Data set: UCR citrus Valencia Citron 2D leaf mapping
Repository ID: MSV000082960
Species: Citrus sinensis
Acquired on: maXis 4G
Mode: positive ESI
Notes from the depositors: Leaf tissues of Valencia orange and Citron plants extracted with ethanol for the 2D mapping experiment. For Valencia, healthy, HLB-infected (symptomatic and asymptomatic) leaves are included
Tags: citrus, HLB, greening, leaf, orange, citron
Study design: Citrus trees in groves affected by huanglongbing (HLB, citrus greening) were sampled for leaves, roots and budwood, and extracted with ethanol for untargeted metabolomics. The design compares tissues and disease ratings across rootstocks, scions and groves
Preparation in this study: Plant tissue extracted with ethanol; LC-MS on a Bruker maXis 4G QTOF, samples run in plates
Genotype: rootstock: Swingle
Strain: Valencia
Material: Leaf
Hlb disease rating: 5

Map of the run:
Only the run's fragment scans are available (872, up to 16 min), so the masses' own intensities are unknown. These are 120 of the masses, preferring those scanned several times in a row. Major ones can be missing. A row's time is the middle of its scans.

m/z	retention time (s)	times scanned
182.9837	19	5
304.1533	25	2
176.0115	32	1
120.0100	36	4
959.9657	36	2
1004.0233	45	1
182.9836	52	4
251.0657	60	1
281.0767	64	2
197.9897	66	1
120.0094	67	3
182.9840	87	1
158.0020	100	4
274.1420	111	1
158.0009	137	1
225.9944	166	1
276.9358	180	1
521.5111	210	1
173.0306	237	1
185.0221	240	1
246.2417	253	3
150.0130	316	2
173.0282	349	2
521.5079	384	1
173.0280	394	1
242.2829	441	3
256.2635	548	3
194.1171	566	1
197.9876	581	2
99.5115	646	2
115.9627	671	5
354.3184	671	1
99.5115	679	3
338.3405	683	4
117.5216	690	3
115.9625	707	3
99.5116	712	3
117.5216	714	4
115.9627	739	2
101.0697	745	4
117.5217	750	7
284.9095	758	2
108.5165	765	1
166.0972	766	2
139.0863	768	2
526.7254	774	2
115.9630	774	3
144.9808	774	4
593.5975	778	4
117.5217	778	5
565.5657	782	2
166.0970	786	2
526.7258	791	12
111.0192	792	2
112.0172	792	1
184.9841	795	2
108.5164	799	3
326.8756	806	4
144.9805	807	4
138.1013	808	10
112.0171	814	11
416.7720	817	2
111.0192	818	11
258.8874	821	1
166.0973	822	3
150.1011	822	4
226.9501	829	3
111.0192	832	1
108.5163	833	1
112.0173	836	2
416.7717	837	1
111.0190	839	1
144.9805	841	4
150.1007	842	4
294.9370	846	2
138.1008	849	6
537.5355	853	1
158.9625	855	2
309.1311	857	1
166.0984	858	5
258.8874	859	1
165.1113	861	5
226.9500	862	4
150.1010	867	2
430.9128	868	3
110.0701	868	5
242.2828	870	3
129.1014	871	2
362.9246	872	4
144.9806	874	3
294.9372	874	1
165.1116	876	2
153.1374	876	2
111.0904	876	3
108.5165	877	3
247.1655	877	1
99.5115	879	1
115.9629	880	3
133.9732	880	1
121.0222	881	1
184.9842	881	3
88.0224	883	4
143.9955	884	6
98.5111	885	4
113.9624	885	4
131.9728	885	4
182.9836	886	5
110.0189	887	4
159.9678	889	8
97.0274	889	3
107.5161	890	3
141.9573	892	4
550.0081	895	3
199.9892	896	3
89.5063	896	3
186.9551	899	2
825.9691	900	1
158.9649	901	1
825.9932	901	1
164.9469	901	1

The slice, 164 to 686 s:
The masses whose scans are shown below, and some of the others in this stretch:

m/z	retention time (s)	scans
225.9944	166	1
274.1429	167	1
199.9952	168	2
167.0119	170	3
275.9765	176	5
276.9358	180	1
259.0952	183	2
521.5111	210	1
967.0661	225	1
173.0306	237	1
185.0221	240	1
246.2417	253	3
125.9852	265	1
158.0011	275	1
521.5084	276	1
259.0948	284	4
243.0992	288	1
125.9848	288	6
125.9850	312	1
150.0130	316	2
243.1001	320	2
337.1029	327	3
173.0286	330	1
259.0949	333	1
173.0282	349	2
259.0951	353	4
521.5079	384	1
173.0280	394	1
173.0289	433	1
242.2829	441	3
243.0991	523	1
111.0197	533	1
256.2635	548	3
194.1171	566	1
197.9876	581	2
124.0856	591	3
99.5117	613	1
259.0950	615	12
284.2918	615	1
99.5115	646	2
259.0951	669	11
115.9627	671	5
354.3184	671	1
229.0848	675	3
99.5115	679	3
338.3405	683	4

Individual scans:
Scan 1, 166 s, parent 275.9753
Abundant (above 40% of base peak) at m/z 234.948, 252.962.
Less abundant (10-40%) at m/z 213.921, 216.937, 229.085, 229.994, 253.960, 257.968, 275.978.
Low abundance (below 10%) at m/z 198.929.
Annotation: Reads as inorganic or metal-containing ion. A better scan would help confirm this.

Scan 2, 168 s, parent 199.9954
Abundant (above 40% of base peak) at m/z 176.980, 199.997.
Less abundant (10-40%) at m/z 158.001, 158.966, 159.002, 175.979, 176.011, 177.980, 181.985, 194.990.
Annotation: Losses from the precursor: H2O to 181.985.

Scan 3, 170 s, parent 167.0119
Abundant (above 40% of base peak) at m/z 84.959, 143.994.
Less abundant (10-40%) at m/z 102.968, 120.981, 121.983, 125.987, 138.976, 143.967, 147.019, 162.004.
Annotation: Reads as inorganic or metal-containing ion.

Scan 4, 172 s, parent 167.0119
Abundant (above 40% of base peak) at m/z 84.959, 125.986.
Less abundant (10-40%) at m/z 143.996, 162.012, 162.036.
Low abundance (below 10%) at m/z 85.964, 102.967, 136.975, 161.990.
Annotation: Reads as inorganic or metal-containing ion.

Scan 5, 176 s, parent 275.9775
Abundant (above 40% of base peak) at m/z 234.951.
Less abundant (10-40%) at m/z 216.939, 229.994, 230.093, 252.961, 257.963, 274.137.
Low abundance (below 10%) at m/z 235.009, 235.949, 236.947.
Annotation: Reads as inorganic or metal-containing ion. A better scan would help confirm this.

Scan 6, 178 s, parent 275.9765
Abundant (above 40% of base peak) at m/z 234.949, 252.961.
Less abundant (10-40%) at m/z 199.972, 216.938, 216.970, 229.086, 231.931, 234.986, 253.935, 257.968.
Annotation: Reads as inorganic or metal-containing ion. A better scan would help confirm this.

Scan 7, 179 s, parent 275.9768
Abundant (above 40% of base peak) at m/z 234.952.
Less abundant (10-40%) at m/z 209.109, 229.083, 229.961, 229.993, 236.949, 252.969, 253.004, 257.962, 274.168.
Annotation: Reads as inorganic or metal-containing ion. A better scan would help confirm this.

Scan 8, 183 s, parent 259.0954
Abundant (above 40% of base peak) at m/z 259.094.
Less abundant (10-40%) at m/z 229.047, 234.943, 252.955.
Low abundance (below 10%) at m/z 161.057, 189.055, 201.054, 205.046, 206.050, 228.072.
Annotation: Tentative composition C15H15O4+.

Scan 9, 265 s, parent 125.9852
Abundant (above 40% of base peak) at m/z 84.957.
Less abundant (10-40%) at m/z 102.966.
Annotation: Reads as calcium adduct ion (CaC3H4NO2+). A better scan would help confirm this.

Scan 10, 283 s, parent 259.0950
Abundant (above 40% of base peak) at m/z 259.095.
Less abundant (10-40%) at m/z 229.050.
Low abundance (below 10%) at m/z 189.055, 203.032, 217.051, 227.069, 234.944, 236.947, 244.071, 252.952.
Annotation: Tentative composition C15H15O4+.
Fragment ions: 189.055 C11H9O3+ (loss of C4H6O); 203.032 C11H7O4+ (loss of C4H8); 217.051 C12H9O4+ (loss of C3H6); 227.069 C14H11O3+ (loss of CH4O); 229.050 C13H9O4+ (loss of C2H6); 259.095 C15H15O4+ (precursor)

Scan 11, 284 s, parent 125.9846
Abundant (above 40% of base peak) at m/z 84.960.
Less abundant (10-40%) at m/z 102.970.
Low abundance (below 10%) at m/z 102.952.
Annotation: Reads as inorganic or metal-containing ion. A better scan would help confirm this.

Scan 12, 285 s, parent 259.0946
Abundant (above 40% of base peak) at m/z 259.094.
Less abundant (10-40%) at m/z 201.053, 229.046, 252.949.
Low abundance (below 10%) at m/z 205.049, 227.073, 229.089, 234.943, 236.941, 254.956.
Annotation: Ion formula C15H15O4+; adduct and structure open. A better scan would help confirm this.

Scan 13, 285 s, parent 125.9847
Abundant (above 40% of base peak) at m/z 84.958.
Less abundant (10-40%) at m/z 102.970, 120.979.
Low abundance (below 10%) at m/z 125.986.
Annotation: Reads as calcium adduct ion (CaC3H4NO2+).

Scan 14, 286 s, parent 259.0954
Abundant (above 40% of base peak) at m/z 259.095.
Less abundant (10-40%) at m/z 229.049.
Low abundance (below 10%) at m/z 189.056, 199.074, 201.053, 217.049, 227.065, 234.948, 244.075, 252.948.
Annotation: Tentative composition C15H15O4+.

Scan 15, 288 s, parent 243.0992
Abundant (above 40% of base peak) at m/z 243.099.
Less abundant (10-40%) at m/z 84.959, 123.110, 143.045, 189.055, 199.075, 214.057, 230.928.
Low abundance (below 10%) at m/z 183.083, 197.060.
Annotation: Ion formula C15H15O3+; adduct and structure open. A better scan would help confirm this.

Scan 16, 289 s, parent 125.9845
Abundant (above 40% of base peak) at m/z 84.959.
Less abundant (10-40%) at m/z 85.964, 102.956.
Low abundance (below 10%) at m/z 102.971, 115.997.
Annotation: Reads as inorganic or metal-containing ion. A better scan would help confirm this.

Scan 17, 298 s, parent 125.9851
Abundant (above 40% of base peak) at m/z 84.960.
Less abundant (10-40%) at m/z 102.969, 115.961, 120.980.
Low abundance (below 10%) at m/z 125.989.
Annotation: Reads as calcium adduct ion (CaC3H4NO2+).

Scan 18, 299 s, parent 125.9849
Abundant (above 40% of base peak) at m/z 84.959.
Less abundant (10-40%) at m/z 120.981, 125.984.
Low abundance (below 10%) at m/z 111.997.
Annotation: Reads as calcium adduct ion (CaC3H4NO2+). A better scan would help confirm this.

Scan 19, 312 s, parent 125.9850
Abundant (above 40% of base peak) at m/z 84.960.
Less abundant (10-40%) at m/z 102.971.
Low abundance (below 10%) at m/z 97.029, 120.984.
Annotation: Reads as calcium adduct ion (CaC3H4NO2+).

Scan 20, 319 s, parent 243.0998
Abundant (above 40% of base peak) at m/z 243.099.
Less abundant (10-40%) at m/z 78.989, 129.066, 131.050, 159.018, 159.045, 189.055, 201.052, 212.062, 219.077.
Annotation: Ion formula C15H15O3+; adduct and structure open. A better scan would help confirm this.

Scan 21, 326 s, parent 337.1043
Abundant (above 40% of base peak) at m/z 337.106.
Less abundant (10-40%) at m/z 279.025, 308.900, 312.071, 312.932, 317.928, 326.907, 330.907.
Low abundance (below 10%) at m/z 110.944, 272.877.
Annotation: Tentative composition C18H18NaO5+. Another ion of the same compound would help confirm this.

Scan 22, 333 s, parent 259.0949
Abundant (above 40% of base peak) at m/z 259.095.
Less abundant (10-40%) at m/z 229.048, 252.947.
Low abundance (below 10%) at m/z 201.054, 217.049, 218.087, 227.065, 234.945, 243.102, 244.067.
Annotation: Ion formula C15H15O4+; adduct and structure open. A better scan would help confirm this.

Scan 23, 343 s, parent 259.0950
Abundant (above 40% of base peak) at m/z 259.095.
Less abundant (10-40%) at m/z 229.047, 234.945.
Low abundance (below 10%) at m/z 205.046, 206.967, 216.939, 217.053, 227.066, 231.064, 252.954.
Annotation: Ion formula C15H15O4+; adduct and structure open. A better scan would help confirm this.

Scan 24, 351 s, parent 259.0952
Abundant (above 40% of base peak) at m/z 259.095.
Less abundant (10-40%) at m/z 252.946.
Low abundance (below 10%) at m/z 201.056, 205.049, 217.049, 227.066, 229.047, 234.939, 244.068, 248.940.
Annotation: Tentative composition C15H15O4+. A better scan would help confirm this.

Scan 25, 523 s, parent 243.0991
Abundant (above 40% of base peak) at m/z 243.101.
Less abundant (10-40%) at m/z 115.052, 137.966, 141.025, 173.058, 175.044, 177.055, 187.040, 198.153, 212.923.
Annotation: Ion formula C15H15O3+; adduct and structure open. A better scan would help confirm this.

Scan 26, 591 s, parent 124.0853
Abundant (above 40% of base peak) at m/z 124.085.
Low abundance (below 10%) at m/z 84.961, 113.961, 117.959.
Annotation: Reads as inorganic or metal-containing ion. A better scan would help confirm this.

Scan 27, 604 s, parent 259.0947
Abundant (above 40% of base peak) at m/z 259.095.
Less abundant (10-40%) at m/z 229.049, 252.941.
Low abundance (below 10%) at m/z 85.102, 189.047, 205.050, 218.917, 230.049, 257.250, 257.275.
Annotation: Ion formula C15H15O4+; adduct and structure open. A better scan would help confirm this.

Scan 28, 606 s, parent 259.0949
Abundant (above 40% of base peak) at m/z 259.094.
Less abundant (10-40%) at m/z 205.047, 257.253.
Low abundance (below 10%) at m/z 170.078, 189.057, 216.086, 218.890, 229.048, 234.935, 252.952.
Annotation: Ion formula C15H15O4+; adduct and structure open. A better scan would help confirm this.

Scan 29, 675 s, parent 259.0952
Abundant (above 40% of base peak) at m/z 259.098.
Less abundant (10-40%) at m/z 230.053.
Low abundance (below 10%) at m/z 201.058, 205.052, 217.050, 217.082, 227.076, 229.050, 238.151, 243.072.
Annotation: Ion formula C15H15O4+; adduct and structure open. A better scan would help confirm this.

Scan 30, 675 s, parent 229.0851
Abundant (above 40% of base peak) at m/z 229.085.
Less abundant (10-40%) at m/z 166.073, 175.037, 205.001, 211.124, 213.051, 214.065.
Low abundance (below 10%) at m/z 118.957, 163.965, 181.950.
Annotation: Ion formula C14H13O3+; adduct and structure open. A better scan would help confirm this.

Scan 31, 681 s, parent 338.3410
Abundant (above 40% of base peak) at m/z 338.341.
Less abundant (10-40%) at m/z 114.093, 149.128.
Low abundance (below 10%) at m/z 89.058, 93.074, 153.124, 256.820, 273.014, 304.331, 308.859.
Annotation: Ion formula C22H44NO+; adduct and structure open. A better scan would help confirm this.

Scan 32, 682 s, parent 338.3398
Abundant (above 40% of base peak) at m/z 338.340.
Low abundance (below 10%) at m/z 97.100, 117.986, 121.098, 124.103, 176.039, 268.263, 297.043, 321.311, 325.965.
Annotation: Ion formula C22H44NO+; adduct and structure open. A better scan would help confirm this.

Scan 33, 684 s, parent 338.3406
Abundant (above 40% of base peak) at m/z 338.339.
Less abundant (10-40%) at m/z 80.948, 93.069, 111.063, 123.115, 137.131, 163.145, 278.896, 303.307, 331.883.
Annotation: Tentative composition C22H44NO+.

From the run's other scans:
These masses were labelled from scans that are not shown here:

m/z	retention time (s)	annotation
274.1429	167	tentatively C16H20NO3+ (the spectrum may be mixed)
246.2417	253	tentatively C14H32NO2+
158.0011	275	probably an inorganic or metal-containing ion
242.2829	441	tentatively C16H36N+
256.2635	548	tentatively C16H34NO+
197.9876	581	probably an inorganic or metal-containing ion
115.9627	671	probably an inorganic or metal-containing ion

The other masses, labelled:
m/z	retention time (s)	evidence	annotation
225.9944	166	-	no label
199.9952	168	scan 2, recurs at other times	no label (perhaps background, or a peak's tail)
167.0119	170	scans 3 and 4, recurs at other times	probably an inorganic or metal-containing ion (perhaps background, or a peak's tail)
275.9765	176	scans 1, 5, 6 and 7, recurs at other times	probably an inorganic or metal-containing ion (perhaps background, or a peak's tail)
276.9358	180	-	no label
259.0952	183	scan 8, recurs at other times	tentatively C15H15O4+ (perhaps background, or a peak's tail)
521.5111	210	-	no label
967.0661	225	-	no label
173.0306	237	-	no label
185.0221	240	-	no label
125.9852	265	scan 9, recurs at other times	probably a calcium adduct ion (perhaps background, or a peak's tail)
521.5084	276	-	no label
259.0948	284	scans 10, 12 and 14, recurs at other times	tentatively C15H15O4+ (perhaps background, or a peak's tail)
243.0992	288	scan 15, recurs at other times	probably C15H15O3+ (perhaps background, or a peak's tail)
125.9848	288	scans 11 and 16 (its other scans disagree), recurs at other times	probably an inorganic or metal-containing ion (perhaps background, or a peak's tail)
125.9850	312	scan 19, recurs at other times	probably a calcium adduct ion (perhaps background, or a peak's tail)
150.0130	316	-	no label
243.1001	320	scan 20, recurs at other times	probably C15H15O3+ (perhaps background, or a peak's tail)
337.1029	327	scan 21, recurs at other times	tentatively C18H18NaO5+ (perhaps background, or a peak's tail)
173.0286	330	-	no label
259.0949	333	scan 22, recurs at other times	probably C15H15O4+ (perhaps background, or a peak's tail)
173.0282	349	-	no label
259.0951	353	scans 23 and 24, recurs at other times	probably C15H15O4+ (perhaps background, or a peak's tail)
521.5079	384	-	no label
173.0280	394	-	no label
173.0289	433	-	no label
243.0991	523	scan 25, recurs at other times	probably C15H15O3+ (perhaps background, or a peak's tail)
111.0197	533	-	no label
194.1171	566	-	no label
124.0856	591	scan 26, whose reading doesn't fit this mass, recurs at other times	no label (perhaps background, or a peak's tail)
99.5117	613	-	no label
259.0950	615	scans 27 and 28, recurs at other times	probably C15H15O4+ (perhaps background, or a peak's tail)
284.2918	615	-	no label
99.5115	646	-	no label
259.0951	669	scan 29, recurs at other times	probably C15H15O4+ (perhaps background, or a peak's tail)
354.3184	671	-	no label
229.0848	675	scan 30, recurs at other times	probably C14H13O3+ (perhaps background, or a peak's tail)
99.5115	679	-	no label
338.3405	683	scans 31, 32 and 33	probably C22H44NO+